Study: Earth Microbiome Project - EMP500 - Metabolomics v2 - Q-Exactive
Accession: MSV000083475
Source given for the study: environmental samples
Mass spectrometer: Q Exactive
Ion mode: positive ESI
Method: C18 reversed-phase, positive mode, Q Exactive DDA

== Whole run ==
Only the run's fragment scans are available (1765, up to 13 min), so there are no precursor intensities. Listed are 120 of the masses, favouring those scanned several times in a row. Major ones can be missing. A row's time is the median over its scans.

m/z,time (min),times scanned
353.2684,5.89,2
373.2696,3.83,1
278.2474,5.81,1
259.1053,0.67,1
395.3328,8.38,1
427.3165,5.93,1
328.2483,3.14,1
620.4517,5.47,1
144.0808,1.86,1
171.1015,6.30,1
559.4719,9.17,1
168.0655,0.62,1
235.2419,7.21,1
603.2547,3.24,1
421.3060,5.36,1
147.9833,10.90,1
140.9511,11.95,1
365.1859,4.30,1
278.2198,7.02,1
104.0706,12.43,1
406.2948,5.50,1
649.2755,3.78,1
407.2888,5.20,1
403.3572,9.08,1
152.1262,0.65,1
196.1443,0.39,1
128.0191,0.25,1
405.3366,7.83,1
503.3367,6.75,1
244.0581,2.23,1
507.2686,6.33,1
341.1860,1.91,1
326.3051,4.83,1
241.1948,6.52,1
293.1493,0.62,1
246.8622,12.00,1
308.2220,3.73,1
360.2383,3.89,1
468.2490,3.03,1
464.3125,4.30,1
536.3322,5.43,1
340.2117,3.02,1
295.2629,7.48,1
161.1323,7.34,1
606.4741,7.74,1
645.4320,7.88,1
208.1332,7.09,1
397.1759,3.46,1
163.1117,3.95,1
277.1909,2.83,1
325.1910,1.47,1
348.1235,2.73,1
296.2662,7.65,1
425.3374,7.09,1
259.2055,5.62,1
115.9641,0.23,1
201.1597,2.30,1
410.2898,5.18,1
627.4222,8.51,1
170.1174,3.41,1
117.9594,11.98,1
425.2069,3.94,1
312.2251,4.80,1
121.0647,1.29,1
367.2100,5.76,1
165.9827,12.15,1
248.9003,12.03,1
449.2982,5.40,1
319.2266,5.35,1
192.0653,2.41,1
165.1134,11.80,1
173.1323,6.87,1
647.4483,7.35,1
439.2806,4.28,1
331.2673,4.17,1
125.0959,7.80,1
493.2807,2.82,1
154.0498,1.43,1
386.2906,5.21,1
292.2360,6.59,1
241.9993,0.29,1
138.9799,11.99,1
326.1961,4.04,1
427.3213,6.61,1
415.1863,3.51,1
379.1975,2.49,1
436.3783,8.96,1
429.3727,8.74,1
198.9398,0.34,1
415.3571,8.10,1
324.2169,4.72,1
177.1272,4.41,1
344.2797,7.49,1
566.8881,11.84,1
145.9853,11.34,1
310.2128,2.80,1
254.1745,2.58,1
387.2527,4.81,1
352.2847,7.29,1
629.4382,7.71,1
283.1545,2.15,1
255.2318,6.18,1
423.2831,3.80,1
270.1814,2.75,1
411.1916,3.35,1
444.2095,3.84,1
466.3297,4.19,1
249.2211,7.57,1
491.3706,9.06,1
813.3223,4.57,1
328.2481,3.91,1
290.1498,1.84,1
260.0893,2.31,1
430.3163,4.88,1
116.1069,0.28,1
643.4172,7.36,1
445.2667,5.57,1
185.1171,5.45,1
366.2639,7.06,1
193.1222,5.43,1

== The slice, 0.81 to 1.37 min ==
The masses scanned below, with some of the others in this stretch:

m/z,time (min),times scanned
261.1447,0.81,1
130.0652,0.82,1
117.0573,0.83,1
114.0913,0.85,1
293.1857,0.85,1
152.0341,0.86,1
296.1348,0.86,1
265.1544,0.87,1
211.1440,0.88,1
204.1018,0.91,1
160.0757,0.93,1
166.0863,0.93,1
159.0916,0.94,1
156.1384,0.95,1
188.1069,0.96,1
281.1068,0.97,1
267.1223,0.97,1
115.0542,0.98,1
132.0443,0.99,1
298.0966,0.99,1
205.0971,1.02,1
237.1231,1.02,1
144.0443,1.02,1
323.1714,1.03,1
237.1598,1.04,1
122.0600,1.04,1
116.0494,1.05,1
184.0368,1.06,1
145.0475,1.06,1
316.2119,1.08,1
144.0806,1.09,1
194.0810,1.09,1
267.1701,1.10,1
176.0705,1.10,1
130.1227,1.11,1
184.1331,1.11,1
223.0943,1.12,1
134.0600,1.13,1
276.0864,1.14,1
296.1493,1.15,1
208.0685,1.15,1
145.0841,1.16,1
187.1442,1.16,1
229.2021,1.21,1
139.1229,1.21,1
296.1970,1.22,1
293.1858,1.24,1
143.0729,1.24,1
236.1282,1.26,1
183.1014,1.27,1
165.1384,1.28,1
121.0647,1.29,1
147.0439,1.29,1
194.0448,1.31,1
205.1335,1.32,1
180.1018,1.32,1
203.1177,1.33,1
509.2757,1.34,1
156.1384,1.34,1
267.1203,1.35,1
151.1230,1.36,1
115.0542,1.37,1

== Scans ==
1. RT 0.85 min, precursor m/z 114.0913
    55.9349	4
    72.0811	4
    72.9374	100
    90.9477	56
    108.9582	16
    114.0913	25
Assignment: Tentative composition C6H12NO+. Some main peaks are unassigned, so the spectrum may be mixed.

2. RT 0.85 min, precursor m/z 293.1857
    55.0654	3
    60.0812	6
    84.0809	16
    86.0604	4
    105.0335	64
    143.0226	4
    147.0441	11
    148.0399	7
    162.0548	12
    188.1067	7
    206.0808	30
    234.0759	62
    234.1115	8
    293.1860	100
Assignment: Likely formula C16H25N2O3 ([M]+, ion C16H25N2O3+). Estimated probability 0.79.
Peaks:
  60.0812 C3H10N+
  84.0809 C5H10N+
  86.0604 C4H8NO+
  105.0335 C7H5O+ (C9H20N2O2 lost)
  147.0441 C9H7O2+ (C7H18N2O lost)
  148.0399 C8H6NO2+ (C8H19NO lost)
  162.0548 C9H8NO2+ (C7H17NO lost)
  188.1067 C12H14NO+ (C4H11NO2 lost)
  206.0808 C11H12NO3+ (C5H13N lost)
  234.1115 C13H16NO3+ (C3H9N lost)
  293.1860 precursor
Chance of each structure for C16H25N2O3 [M]+:
  C[N+](C)(C)CCCCC(NC(=O)c1ccccc1)C(=O)O (in silico) 18%
  something else 82%

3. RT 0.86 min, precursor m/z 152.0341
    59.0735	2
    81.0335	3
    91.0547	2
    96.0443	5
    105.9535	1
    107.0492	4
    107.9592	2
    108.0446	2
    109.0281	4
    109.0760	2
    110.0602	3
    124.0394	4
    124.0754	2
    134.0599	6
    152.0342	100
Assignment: Tentative composition C7H6NO3+.

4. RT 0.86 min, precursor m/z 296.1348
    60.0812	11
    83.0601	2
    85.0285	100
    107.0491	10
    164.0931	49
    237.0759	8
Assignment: Tentatively N6,N6-Dimethyladenosine, CN(C)c1ncnc2c1ncn2C1OC(CO)C(O)C1O or a related isomer (C12H17N5O4, [M+H]+). Estimated probability 0.60.
Peaks:
  60.0812 C3H10N+
  85.0285 C4H5O2+
  107.0491 C7H7O+ (C5H11N5O3 lost)
  164.0931 C7H10N5+ (C5H8O4 lost)
Chance of each structure for C12H17N5O4 [M+H]+:
  N6,N6-Dimethyladenosine, CN(C)c1ncnc2c1ncn2C1OC(CO)C(O)C1O 28%
  something else 72%

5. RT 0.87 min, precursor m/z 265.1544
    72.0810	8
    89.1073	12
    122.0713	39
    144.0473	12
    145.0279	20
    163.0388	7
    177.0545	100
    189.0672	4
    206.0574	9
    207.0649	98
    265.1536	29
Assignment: Likely Feruloylputrescine, COc1cc(C=CC(=O)NCCCCN)ccc1O (C14H20N2O3, [M+H]+).

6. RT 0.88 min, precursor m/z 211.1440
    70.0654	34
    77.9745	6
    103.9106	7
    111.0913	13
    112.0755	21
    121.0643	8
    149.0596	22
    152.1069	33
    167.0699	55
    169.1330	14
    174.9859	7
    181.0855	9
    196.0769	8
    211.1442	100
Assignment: Likely formula C11H18N2O2 ([M+H]+, ion C11H19N2O2+). Estimated probability 0.82.
Peaks:
  70.0654 C4H8N+ (C7H11NO2 lost)
  111.0913 C6H11N2+ (C5H8O2 lost)
  112.0755 C6H10NO+ (C5H9NO lost)
  121.0643 C8H9O+ (C3H10N2O lost)
  152.1069 C9H14NO+ (C2H5NO lost)
  169.1330 C9H17N2O+ (C2H2O lost)
  211.1442 precursor

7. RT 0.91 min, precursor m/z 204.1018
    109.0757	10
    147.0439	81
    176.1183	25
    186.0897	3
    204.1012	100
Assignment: Composition C12H14NO2+; not identified further. Estimated probability 0.93.
Peaks:
  147.0439 C9H7O2+ (C3H7N lost)
  204.1012 precursor

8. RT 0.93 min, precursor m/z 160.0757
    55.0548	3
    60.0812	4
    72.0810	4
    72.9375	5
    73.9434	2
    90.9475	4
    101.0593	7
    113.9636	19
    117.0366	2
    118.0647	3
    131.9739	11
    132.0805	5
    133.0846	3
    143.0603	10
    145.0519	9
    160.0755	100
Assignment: Composition C10H10NO+; not identified further. A better scan would help confirm this.

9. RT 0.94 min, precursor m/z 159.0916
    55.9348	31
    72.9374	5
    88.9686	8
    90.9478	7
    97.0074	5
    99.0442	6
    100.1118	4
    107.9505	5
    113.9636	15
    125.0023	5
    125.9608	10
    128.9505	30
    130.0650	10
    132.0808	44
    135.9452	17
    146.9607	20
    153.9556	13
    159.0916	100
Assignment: Composition C10H11N2+; not identified further.

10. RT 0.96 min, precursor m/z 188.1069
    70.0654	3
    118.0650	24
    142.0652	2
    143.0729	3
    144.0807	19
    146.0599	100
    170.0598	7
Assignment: Composition C12H14NO+; not identified further. Estimated probability 0.99.
Peaks:
  118.0650 C8H8N+ (C4H6O lost)
  144.0807 C10H10N+ (C2H4O lost)
  146.0599 C9H8NO+ (C3H6 lost)
Chance of each structure for C12H13NO [M+H]+:
  1-propan-2-ylindole-3-carbaldehyde, CC(C)n1cc(C=O)c2ccccc21 10%
  something else 90%

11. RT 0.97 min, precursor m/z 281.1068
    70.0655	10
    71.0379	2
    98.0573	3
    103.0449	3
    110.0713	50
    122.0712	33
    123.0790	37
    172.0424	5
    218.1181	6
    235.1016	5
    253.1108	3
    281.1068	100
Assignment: Likely formula C12H16N4O2S ([M+H]+, ion C12H17N4O2S+). Estimated probability 0.72.
Peaks:
  70.0655 C4H8N+
  110.0713 C5H8N3+ (C7H9NO2S lost)
  122.0712 C6H8N3+ (C6H9NO2S lost)
  123.0790 C6H9N3+•
  172.0424 C7H10NO2S+ (C5H7N3 lost)
  235.1016 C11H15N4S+ (CH2O2 lost)
  253.1108 C11H17N4OS+ (CO lost)
  281.1068 precursor
Chance of each structure:
  Cc1ncc(Cn2c(C)c(CCO)sc2=O)c(N)n1 as [M+H]+ 42%
  Cc1ncc(C[n+]2csc(C(O)CO)c2C)c(N)n1 as [M]+ 5%
  something else 53%

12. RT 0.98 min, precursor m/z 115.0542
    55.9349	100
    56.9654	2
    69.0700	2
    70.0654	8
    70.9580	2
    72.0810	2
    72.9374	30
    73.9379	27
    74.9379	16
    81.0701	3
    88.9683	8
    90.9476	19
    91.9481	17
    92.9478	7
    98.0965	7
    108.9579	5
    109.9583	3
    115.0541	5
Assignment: Reads as inorganic or metal-containing ion. Estimated probability 0.80.

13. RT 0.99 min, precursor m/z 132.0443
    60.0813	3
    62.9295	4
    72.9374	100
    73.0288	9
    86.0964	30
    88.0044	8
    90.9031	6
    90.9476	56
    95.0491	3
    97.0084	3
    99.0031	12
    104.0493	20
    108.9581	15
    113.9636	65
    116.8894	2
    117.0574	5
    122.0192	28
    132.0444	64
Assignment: Composition C8H6NO+; not identified further. This ion alone may not settle the call. Some main peaks are unassigned, so the spectrum may be mixed.

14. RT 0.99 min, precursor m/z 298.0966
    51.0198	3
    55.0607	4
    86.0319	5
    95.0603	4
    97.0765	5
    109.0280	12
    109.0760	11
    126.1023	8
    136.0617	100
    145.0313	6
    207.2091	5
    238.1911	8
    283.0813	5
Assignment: Likely formula C11H15N5O3S ([M+H]+, ion C11H16N5O3S+). Estimated probability 0.85.
Peaks:
  95.0603 C5H7N2+
  97.0765 C5H9N2+
  109.0280 C6H5O2+ (C5H11N5OS lost)
  109.0760 C6H9N2+ (C5H7N3O3S lost)
  126.1023 C6H12N3+ (C5H4N2O3S lost)
  136.0617 C5H6N5+ (C6H10O3S lost)
  145.0313 C6H9O2S+ (C5H7N5O lost)
Chance of each structure for C11H15N5O3S [M+H]+:
  5'-methylthioadenosine, CSCC1OC(n2cnc3c(N)ncnc32)C(O)C1O 23%
  something else 77%

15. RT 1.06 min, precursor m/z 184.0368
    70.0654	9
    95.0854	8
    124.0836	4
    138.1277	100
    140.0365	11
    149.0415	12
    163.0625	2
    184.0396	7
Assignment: Composition C9H7NNaO2+; not identified further. This ion alone may not settle the call. Some main peaks are unassigned, so the spectrum may be mixed.

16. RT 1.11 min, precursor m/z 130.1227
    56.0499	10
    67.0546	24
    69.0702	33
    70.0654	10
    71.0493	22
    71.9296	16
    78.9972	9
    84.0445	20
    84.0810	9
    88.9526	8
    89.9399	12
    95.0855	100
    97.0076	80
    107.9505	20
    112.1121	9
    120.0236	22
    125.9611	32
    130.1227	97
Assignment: Composition C7H16NO+; not identified further.

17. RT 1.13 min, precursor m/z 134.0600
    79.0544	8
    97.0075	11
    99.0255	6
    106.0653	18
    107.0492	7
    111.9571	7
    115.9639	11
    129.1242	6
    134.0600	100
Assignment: Tentatively 2-Oxindole, O=C1Cc2ccccc2N1 (C8H7NO, [M+H]+).

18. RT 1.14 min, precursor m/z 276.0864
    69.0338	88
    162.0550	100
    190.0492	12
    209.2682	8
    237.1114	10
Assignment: Likely formula C14H13NO5 ([M+H]+, ion C14H14NO5+). Estimated probability 0.72.
Peaks:
  69.0338 C4H5O+
  162.0550 C9H8NO2+ (C5H6O3 lost)
  190.0492 C10H8NO3+ (C4H6O2 lost)
Chance of each structure for C14H13NO5 [M+H]+:
  CC=CC(=O)OCC(=O)c1ccc2c(c1)NC(=O)CO2 13%
  O=C1COc2ccc(C(=O)COC(=O)C3CC3)cc2N1 9%
  O=C(O)C1C2C=CC(O2)C1C(=O)Nc1ccc(O)cc1 7%
  something else 71%

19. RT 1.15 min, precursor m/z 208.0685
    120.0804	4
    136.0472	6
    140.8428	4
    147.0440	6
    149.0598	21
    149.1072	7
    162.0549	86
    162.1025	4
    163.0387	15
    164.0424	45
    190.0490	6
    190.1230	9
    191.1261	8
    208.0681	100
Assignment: Composition C11H11O4+; not identified further. The selected precursor is its M+1 isotope peak.

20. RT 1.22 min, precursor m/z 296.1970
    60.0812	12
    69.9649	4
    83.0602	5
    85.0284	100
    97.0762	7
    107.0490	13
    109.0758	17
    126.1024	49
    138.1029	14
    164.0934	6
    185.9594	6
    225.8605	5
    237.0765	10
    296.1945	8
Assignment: Tentative composition C15H26N3O3+. This ion alone may not settle the call. Estimated probability 0.60.
Peaks:
  60.0812 C3H10N+
  83.0602 C4H7N2+
  85.0284 C4H5O2+
  97.0762 C5H9N2+ (C10H17NO3 lost)
  107.0490 C7H7O+ (C8H19N3O2 lost)
  109.0758 C6H9N2+ (C9H17NO3 lost)
  126.1024 C6H12N3+ (C9H14O3 lost)
  138.1029 C7H12N3+ (C8H14O3 lost)
  296.1945 precursor

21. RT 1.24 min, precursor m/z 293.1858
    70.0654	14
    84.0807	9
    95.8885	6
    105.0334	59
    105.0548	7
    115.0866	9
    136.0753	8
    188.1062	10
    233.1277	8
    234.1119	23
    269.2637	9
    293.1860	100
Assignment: Likely formula C16H25N2O3 ([M]+, ion C16H25N2O3+). Estimated probability 0.81.
Peaks:
  70.0654 C4H8N+
  84.0807 C5H10N+
  105.0334 C7H5O+ (C9H20N2O2 lost)
  105.0548 C4H9O3+ (C12H16N2 lost)
  115.0866 C5H11N2O+ (C11H14O2 lost)
  136.0753 C8H10NO+ (C8H15NO2 lost)
  188.1062 C12H14NO+ (C4H11NO2 lost)
  233.1277 C13H17N2O2+ (C3H8O lost)
  234.1119 C13H16NO3+ (C3H9N lost)
  293.1860 precursor
Chance of each structure for C16H25N2O3 [M]+:
  C[N+](C)(C)CCCCC(NC(=O)c1ccccc1)C(=O)O (in silico) 15%
  something else 85%

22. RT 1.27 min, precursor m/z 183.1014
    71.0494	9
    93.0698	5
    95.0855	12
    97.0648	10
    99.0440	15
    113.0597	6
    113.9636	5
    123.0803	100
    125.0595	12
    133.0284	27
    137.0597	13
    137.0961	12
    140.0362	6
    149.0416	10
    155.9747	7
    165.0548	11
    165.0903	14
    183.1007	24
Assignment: Composition C10H15O3+; not identified further. Estimated probability 0.98.
Peaks:
  71.0494 C4H7O+ (C6H8O2 lost)
  93.0698 C7H9+ (C3H6O3 lost)
  95.0855 C7H11+ (C3H4O3 lost)
  97.0648 C6H9O+ (C4H6O2 lost)
  99.0440 C5H7O2+ (C5H8O lost)
  113.0597 C6H9O2+ (C4H6O lost)
  123.0803 C8H11O+ (C2H4O2 lost)
  125.0595 C7H9O2+ (C3H6O lost)
  137.0597 C8H9O2+ (C2H6O lost)
  137.0961 C9H13O+ (CH2O2 lost)
  165.0903 C10H13O2+ (H2O lost)
  183.1007 precursor

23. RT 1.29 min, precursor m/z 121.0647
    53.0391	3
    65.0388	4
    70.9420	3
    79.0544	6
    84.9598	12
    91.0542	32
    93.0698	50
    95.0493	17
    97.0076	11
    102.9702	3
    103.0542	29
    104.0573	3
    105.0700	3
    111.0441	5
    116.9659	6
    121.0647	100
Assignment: Composition C8H9O+; not identified further. Estimated probability 1.00.
Peaks:
  53.0391 C4H5+ (C4H4O lost)
  65.0388 C5H5+ (C3H4O lost)
  79.0544 C6H7+ (C2H2O lost)
  91.0542 C7H7+ (CH2O lost)
  93.0698 C7H9+ (CO lost)
  95.0493 C6H7O+ (C2H2 lost)
  103.0542 C8H7+ (H2O lost)
  121.0647 precursor

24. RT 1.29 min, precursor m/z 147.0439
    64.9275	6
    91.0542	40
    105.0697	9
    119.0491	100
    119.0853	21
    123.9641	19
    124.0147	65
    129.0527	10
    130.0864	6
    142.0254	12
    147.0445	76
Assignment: Composition C9H7O2+; not identified further. Estimated probability 1.00.
Peaks:
  91.0542 C7H7+ (C2O2 lost)
  119.0491 C8H7O+ (CO lost)
  147.0445 precursor

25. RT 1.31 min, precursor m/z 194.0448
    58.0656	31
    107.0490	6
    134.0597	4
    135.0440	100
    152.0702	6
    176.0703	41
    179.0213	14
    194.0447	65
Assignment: Tentative composition C9H8NO4+. Estimated probability 0.84.
Peaks:
  107.0490 C7H7O+ (C2HNO3 lost)
  135.0440 C8H7O2+ (CHNO2 lost)
  179.0213 C8H5NO4+•
  194.0447 precursor
Chance of each structure for C9H7NO4 [M+H]+:
  6-(isocyanatomethyl)-1,3-benzodioxol-4-ol, O=C=NCc1cc(O)c2c(c1)OCO2 9%
  5-hydroxy-7-nitroso-2,3-dihydrochromen-4-one, O=Nc1cc(O)c2c(c1)OCCC2=O 6%
  6-methoxy-2-nitroso-1-benzofuran-3-ol, COc1ccc2c(O)c(N=O)oc2c1 4%
  something else 81%

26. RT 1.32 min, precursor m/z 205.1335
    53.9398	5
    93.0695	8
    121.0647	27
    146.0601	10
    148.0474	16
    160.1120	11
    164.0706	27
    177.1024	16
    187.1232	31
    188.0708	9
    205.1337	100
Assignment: Composition C12H17N2O+; not identified further. Estimated probability 0.91.
Peaks:
  93.0695 C7H9+ (C5H8N2O lost)
  121.0647 C8H9O+ (C4H8N2 lost)
  146.0601 C9H8NO+ (C3H9N lost)
  160.1120 C11H14N+ (CH3NO lost)
  177.1024 C10H13N2O+ (C2H4 lost)
  187.1232 C12H15N2+ (H2O lost)
  205.1337 precursor

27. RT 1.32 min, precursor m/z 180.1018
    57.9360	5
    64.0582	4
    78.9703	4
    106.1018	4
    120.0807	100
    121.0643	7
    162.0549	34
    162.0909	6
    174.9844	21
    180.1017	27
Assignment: Likely formula C10H13NO2 ([M+H]+, ion C10H14NO2+). Estimated probability 0.99.
Peaks:
  120.0807 C8H10N+ (C2H4O2 lost)
  121.0643 C8H9O+ (C2H5NO lost)
  162.0909 C10H12NO+ (H2O lost)
  180.1017 precursor
Chance of each structure for C10H13NO2 [M+H]+:
  Methyl l-phenylalaninate, COC(=O)C(N)Cc1ccccc1 47%
  something else 53%

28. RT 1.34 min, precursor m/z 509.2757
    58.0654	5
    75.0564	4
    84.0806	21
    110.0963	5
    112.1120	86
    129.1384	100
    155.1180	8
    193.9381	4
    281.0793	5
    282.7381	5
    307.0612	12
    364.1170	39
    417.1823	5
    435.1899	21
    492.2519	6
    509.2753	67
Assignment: Likely formula C28H36N4O5 ([M+H]+, ion C28H37N4O5+). Estimated probability 0.98.
Peaks:
  58.0654 C3H8N+
  84.0806 C5H10N+
  110.0963 C7H12N+
  112.1120 C7H14N+
  129.1384 C7H17N2+
  155.1180 C8H15N2O+
  364.1170 C21H18NO5+ (C7H19N3 lost)
  435.1899 C25H27N2O5+ (C3H10N2 lost)
  509.2753 precursor

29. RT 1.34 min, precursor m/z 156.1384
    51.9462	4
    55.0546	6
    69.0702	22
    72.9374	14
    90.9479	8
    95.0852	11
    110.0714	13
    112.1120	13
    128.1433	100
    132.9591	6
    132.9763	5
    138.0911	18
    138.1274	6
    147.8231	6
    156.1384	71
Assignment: Composition C9H18NO+; not identified further. Estimated probability 0.99.
Peaks:
  55.0546 C4H7+ (C5H11NO lost)
  69.0702 C5H9+ (C4H9NO lost)
  95.0852 C7H11+ (C2H7NO lost)
  112.1120 C7H14N+ (C2H4O lost)
  128.1433 C8H18N+ (CO lost)
  138.1274 C9H16N+ (H2O lost)
  156.1384 precursor

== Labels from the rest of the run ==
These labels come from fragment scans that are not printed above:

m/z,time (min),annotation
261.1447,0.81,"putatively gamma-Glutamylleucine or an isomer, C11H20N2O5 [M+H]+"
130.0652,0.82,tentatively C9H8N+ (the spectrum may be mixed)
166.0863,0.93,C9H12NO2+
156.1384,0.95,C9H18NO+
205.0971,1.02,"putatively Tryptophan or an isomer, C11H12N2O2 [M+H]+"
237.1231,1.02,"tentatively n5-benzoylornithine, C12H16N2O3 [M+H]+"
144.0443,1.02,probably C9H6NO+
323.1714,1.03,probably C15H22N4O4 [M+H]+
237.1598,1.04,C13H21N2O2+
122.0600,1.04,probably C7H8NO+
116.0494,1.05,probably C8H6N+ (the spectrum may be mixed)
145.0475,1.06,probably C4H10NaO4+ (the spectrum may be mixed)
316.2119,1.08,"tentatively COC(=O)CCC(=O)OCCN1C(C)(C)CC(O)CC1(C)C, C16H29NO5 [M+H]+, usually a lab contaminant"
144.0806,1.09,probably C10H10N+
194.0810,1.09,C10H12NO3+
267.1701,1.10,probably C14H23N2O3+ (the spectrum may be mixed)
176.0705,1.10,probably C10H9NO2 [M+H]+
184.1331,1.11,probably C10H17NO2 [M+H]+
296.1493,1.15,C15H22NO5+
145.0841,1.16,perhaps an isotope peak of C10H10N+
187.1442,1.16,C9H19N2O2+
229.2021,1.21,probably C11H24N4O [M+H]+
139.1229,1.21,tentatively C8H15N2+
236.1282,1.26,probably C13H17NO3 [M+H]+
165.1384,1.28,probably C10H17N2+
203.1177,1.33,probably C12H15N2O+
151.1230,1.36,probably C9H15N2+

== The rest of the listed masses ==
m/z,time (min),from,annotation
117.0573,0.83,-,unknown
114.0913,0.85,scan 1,tentatively C6H12NO+ (the spectrum may be mixed)
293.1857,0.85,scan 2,probably C16H25N2O3 [M]+
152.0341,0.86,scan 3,tentatively C7H6NO3+
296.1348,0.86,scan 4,"tentatively N6,N6-Dimethyladenosine or an isomer, C12H17N5O4 [M+H]+"
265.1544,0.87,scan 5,"likely Feruloylputrescine, C14H20N2O3 [M+H]+"
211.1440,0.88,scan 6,probably C11H18N2O2 [M+H]+
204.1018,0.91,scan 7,C12H14NO2+
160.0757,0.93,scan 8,probably C10H10NO+
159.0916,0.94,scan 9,probably C10H11N2+
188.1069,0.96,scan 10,C12H14NO+
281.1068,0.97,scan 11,probably C12H16N4O2S [M+H]+
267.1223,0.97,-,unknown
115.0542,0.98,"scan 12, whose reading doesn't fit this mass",unknown
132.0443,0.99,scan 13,probably C8H6NO+ (the spectrum may be mixed)
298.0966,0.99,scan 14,probably C11H15N5O3S [M+H]+
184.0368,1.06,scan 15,probably C9H7NNaO2+ (the spectrum may be mixed)
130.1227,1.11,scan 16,probably C7H16NO+
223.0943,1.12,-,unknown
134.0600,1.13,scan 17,"tentatively 2-Oxindole, C8H7NO [M+H]+"
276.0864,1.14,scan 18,probably C14H13NO5 [M+H]+
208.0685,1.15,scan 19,perhaps an isotope peak of C11H11O4+
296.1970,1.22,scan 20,tentatively C15H26N3O3+
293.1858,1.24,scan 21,probably C16H25N2O3 [M]+
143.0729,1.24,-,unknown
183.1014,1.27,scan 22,C10H15O3+
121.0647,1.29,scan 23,C8H9O+
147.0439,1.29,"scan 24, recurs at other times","C9H7O2+ (perhaps background, or a peak's tail)"
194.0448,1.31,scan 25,tentatively C9H8NO4+
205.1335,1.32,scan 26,C12H17N2O+
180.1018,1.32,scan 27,probably C10H13NO2 [M+H]+
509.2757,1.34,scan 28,probably C28H36N4O5 [M+H]+
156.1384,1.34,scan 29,C9H18NO+
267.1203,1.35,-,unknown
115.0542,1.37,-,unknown